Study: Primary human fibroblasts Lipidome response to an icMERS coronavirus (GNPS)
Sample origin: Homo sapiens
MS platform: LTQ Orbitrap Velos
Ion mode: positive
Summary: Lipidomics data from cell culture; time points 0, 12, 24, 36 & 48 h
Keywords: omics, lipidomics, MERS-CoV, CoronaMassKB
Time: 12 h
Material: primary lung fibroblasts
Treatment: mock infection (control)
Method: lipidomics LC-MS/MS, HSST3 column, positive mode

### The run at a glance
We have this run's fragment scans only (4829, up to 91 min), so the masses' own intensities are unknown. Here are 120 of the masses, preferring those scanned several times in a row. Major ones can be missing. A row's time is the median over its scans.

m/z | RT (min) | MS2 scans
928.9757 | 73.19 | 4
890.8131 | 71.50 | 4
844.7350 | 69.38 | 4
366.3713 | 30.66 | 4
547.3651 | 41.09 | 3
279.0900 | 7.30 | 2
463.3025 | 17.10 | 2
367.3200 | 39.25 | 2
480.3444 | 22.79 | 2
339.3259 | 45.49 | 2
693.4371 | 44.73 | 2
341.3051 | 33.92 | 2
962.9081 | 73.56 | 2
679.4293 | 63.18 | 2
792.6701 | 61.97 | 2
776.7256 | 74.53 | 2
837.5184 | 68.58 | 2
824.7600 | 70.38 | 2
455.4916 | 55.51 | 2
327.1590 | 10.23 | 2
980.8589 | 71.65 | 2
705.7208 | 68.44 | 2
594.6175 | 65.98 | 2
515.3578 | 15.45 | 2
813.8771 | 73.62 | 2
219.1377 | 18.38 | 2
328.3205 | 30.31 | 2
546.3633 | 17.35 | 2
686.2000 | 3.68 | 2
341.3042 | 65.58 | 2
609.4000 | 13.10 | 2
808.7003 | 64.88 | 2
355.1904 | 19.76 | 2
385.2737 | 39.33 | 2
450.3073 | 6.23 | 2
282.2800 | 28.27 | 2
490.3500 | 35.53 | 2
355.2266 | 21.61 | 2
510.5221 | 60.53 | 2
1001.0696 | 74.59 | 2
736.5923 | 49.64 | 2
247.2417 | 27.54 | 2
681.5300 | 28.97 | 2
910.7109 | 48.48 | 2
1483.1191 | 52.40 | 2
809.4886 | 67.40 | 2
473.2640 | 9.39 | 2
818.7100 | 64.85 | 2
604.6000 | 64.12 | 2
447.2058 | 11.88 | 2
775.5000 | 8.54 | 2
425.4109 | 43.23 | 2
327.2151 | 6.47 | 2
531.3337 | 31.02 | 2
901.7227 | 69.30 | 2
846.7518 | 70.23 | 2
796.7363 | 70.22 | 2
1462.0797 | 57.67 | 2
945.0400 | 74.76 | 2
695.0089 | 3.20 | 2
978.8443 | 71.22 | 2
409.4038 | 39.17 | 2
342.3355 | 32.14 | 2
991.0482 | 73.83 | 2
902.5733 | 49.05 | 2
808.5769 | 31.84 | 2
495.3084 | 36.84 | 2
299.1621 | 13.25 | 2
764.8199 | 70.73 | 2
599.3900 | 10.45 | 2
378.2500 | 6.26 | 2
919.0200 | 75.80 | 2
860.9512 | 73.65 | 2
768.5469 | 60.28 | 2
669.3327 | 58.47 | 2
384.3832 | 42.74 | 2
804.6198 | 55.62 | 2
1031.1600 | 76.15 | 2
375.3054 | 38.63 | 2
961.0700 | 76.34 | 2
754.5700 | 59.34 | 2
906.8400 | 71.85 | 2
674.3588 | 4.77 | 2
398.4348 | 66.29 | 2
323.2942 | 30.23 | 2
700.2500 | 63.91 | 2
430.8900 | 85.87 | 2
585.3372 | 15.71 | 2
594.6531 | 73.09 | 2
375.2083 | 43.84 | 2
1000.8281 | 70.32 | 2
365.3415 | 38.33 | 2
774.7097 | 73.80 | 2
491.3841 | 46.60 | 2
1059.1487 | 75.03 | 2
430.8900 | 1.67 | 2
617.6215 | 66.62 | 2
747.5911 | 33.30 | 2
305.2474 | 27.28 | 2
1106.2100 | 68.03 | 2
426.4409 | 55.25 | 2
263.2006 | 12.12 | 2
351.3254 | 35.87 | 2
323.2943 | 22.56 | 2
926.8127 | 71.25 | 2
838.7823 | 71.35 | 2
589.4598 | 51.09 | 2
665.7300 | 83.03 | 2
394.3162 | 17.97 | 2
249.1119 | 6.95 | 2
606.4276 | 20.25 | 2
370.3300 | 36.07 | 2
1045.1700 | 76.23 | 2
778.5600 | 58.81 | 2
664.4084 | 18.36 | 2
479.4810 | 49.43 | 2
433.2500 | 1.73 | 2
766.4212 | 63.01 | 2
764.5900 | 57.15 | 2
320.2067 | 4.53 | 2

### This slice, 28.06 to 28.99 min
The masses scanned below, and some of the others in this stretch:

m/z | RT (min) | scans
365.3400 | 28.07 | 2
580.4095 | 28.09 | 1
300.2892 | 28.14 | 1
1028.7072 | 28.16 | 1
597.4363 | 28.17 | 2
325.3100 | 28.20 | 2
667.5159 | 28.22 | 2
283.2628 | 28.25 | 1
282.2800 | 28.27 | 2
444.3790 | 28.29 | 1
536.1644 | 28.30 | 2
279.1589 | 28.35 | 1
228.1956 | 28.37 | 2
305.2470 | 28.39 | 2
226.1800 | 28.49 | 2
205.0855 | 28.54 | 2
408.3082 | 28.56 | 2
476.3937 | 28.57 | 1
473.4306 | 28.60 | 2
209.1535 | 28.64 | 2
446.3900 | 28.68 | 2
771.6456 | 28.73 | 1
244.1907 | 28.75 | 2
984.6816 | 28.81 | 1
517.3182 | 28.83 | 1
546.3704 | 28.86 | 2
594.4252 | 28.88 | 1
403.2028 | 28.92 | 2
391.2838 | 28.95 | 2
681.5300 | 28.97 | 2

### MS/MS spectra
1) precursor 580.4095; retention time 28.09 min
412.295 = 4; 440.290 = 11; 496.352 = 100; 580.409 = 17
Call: Ion formula probably C35H54N3O4+.
Fragment ions: 580.409: precursor | 496.352: C30H46N3O3+ (C5H8O lost) | 440.290: C26H38N3O3+

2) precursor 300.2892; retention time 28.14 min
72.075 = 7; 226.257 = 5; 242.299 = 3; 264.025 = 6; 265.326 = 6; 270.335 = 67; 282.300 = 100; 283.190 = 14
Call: Composition C18H38NO2+; not identified further.

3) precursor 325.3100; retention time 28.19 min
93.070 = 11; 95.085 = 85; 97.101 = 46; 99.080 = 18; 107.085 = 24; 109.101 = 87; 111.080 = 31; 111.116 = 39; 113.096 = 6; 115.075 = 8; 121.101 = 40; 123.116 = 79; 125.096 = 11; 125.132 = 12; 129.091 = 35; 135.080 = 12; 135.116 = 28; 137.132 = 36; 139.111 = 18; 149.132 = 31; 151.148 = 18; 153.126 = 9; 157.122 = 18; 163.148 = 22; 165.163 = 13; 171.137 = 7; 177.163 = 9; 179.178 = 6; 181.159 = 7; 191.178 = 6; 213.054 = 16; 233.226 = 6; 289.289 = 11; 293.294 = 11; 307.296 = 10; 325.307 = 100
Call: Ion C21H41O2+, likely [M+H]+ of C21H40O2; structure open.
Fragment ions: 325.307: precursor | 307.296: C21H39O+ (H2O lost) | 289.289: C21H37+ (2 H2O lost) | 181.159: C12H21O+ | 179.178: C13H23+ | 177.163: C13H21+ | 171.137: C10H19O2+ | 165.163: C12H21+ | 163.148: C12H19+ | 157.122: C9H17O2+ | 153.126: C10H17O+ | 151.148: C11H19+ | 149.132: C11H17+ | 139.111: C9H15O+ | 137.132: C10H17+ | 135.116: C10H15+ | 129.091: C7H13O2+ | 125.132: C9H17+ | 125.096: C8H13O+ | 123.116: C9H15+ | 121.101: C9H13+ | 115.075: C6H11O2+ | 113.096: C7H13O+ | 111.116: C8H15+ | 111.080: C7H11O+ | 109.101: C8H13+ | 107.085: C8H11+ | 99.080: C6H11O+ | 97.101: C7H13+ | 95.085: C7H11+ | 93.070: C7H9+

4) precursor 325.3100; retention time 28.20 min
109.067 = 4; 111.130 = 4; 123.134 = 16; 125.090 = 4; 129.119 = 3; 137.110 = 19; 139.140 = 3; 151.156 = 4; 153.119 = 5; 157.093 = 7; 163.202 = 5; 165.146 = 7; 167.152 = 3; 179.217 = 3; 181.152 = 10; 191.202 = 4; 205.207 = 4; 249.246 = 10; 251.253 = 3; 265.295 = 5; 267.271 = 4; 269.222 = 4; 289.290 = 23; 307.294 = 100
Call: Composition C21H41O2+; not identified further. This scan alone may not settle the call. Much of the strong signal is not assigned to this ion.

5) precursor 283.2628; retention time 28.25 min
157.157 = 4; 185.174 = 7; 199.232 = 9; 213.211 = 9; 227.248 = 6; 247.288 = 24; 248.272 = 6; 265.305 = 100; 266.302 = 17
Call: Ion formula probably C18H35O2+. This scan alone may not settle the call. Much of the strong signal is not assigned to this ion.

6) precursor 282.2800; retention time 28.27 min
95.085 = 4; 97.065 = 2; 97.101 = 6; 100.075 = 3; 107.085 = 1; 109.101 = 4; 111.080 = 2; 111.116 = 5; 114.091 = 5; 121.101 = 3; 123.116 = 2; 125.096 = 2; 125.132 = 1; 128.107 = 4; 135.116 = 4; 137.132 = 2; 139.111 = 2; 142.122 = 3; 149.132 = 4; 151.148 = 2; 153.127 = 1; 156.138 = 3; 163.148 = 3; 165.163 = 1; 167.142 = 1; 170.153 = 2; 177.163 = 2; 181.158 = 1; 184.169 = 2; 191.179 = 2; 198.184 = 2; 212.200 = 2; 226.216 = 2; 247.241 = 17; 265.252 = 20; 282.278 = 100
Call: [M+H]+ of FA 18:1 amide, C18H35NO; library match, given at the level the spectrum supports. Belongs to fatty acid amide.
Fragment ions: 282.278: precursor | 265.252: C18H33O+ (NH3 lost) | 247.241: C18H31+ (H2O + NH3 lost) | 226.216: C14H28NO+ (C4H8 lost) | 212.200: C13H26NO+ (C5H10 lost) | 198.184: C12H24NO+ (C6H12 lost) | 184.169: C11H22NO+ (C7H14 lost) | 181.158: C12H21O+ | 170.153: C10H20NO+ | 167.142: C11H19O+ | 165.163: C12H21+ | 156.138: C9H18NO+ | 153.127: C10H17O+ | 151.148: C11H19+ | 149.132: C11H17+ | 142.122: C8H16NO+ | 139.111: C9H15O+ | 137.132: C10H17+ | 135.116: C10H15+ | 128.107: C7H14NO+ | 125.132: C9H17+ | 125.096: C8H13O+ | 123.116: C9H15+ | 121.101: C9H13+ | 114.091: C6H12NO+ | 111.116: C8H15+ | 111.080: C7H11O+ | 109.101: C8H13+ | 107.085: C8H11+ | 100.075: C5H10NO+ | 97.101: C7H13+ | 97.065: C6H9O+ | 95.085: C7H11+

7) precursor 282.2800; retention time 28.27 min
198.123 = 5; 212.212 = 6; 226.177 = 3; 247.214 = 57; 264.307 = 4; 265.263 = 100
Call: Composition C18H36NO+; not identified further. This scan alone may not settle the call. Much of the strong signal is not assigned to this ion.

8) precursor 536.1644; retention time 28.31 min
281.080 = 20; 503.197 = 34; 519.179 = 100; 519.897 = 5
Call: Likely siloxane background ion. This scan alone may not settle the call.

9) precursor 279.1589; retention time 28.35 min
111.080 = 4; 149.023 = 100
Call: Tentatively Dibutyl phthalate, CCCCOC(=O)c1ccccc1C(=O)OCCCC or a related isomer (C16H22O4, [M+H]+). Likely class: Benzene and substituted derivatives.
Fragment ions: 149.023: C8H5O3+

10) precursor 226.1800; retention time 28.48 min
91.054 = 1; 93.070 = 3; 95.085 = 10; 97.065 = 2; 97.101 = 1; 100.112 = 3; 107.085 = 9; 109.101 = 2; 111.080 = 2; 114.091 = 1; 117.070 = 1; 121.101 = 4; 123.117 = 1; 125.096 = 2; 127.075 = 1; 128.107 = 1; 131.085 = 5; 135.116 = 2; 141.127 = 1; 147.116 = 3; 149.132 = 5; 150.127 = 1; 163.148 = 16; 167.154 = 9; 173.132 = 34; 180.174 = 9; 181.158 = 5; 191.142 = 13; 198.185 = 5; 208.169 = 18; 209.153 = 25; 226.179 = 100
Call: Composition C13H24NO2+; not identified further.
Fragment ions: 226.179: precursor | 209.153: C13H21O2+ (NH3 lost) | 208.169: C13H22NO+ (H2O lost) | 198.185: C12H24NO+ (CO lost) | 191.142: C13H19O+ (H2O + NH3 lost) | 181.158: C12H21O+ (CH3NO lost) | 180.174: C12H22N+ (CH2O2 lost) | 173.132: C13H17+ (2 H2O + NH3 lost) | 163.148: C12H19+ (CH5NO2 lost) | 149.132: C11H17+ (C2H7NO2 lost) | 147.116: C11H15+ | 141.127: C9H17O+ (C4H7NO lost) | 135.116: C10H15+ (C3H9NO2 lost) | 131.085: C10H11+ | 125.096: C8H13O+ | 123.117: C9H15+ | 121.101: C9H13+ | 111.080: C7H11O+ | 109.101: C8H13+ | 107.085: C8H11+ | 100.112: C6H14N+ | 97.065: C6H9O+ | 95.085: C7H11+ | 93.070: C7H9+

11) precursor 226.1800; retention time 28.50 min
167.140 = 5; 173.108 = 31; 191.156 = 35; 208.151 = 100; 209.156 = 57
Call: Composition C13H24NO2+; not identified further. This scan alone may not settle the call. Much of the strong signal is not assigned to this ion.

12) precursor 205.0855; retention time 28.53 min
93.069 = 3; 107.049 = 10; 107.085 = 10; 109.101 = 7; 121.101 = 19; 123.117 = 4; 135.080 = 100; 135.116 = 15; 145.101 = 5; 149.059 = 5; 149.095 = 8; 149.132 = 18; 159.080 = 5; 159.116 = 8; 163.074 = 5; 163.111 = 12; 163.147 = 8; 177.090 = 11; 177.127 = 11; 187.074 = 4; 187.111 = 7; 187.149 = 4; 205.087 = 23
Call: Composition C12H13O3+; not identified further.
Fragment ions: 205.087: precursor | 187.074: C12H11O2+ (H2O lost) | 177.090: C11H13O2+ (CO lost) | 163.074: C10H11O2+ (C2H2O lost) | 159.080: C11H11O+ (CH2O2 lost) | 149.095: C10H13O+ (C2O2 lost) | 149.059: C9H9O2+ (C3H4O lost) | 135.080: C9H11O+ (C3H2O2 lost) | 121.101: C9H13+ (C3O3 lost) | 107.085: C8H11+ (C4H2O3 lost) | 107.049: C7H7O+ (C5H6O2 lost)

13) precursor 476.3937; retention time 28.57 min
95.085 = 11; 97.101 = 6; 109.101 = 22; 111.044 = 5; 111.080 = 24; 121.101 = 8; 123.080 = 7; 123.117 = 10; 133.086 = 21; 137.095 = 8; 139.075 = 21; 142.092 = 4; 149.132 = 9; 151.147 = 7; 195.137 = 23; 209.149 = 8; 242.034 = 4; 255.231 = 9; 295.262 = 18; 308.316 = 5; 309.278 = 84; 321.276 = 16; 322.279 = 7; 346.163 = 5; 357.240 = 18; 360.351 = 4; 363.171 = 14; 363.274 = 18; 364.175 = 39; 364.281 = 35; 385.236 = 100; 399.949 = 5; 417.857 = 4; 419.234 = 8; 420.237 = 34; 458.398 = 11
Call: Ion C26H54NO6+, likely [M+NH4]+ of C26H50O6; structure open.

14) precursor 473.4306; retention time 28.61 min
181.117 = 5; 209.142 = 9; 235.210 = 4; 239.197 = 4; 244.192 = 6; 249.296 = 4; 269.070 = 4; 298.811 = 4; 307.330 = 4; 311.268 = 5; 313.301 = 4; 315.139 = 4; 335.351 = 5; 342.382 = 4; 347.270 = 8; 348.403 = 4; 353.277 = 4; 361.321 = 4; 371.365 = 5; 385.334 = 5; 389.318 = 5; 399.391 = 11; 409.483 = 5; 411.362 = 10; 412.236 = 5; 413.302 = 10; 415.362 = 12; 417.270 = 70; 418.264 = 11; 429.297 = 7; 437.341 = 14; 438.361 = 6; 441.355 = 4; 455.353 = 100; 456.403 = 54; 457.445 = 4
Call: Ion formula probably C27H57N2O4+.

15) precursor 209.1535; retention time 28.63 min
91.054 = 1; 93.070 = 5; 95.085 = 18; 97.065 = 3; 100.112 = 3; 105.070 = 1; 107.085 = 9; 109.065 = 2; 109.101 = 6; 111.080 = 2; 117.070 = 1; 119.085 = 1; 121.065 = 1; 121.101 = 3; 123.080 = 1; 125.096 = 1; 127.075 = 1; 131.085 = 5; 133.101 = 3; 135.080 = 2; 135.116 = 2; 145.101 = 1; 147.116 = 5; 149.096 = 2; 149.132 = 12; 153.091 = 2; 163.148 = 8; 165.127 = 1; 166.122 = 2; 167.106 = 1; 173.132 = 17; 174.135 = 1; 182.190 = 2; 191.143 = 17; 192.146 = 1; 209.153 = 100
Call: Composition C13H21O2+; not identified further.
Fragment ions: 209.153: precursor | 191.143: C13H19O+ (H2O lost) | 173.132: C13H17+ (2 H2O lost) | 167.106: C10H15O2+ (C3H6 lost) | 165.127: C11H17O+ (C2H4O lost) | 163.148: C12H19+ (CH2O2 lost) | 153.091: C9H13O2+ (C4H8 lost) | 149.132: C11H17+ (C2H4O2 lost) | 149.096: C10H13O+ (C3H8O lost) | 147.116: C11H15+ (C2H6O2 lost) | 145.101: C11H13+ | 135.116: C10H15+ (C3H6O2 lost) | 135.080: C9H11O+ (C4H10O lost) | 133.101: C10H13+ (C3H8O2 lost) | 131.085: C10H11+ | 127.075: C7H11O2+ (C6H10 lost) | 125.096: C8H13O+ (C5H8O lost) | 123.080: C8H11O+ (C5H10O lost) | 121.101: C9H13+ (C4H8O2 lost) | 121.065: C8H9O+ (C5H12O lost) | 119.085: C9H11+ (C4H10O2 lost) | 111.080: C7H11O+ (C6H10O lost) | 109.101: C8H13+ | 109.065: C7H9O+ | 107.085: C8H11+ | 105.070: C8H9+ | 97.065: C6H9O+ | 95.085: C7H11+ | 93.070: C7H9+ | 91.054: C7H7+

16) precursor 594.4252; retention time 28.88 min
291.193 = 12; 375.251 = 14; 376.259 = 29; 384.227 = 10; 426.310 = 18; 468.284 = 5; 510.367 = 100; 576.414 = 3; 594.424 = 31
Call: Ranked ion formulas (unconfirmed): C34H61NO5P+ 0.41.

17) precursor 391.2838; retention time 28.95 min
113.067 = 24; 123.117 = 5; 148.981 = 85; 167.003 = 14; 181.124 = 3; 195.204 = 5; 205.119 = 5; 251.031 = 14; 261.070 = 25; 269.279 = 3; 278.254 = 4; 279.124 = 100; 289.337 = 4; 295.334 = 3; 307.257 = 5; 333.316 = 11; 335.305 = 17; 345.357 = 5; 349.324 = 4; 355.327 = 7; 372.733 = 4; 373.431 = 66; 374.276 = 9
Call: Ion formula probably C24H39O4+. This scan alone may not settle the call. Much of the strong signal is not assigned to this ion.

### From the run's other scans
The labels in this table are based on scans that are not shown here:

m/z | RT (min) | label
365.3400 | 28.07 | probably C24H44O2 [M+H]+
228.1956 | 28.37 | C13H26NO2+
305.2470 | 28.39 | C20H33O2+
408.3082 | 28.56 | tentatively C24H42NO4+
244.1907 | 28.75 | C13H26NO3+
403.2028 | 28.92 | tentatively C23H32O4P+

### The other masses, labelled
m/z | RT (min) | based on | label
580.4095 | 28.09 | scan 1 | tentatively C35H54N3O4+
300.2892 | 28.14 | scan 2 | probably C18H38NO2+
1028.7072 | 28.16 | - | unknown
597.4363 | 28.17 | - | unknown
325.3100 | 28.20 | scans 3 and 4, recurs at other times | probably C21H40O2 [M+H]+ (perhaps background, or a peak's tail)
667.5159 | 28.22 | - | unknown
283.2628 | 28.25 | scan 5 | tentatively C18H35O2+ (the spectrum may be mixed)
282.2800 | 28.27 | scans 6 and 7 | putatively FA 18:1 amide, C18H35NO [M+H]+, usually a lab contaminant
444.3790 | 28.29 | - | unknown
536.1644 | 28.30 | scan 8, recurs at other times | probably a siloxane background ion (perhaps background, or a peak's tail)
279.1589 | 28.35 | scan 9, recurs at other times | tentatively Dibutyl phthalate or an isomer, C16H22O4 [M+H]+, usually a lab contaminant (perhaps background, or a peak's tail)
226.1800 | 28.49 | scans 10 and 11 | C13H24NO2+
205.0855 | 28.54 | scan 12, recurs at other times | C12H13O3+ (perhaps background, or a peak's tail)
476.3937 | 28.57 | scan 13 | probably C26H50O6 [M+NH4]+
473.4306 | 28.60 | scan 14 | tentatively C27H57N2O4+
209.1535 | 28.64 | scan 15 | C13H21O2+
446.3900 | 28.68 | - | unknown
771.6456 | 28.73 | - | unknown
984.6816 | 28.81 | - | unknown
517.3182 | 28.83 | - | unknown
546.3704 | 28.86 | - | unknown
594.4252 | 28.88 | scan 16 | unknown
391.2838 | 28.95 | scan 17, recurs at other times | tentatively C24H39O4+ (the spectrum may be mixed) (perhaps background, or a peak's tail)
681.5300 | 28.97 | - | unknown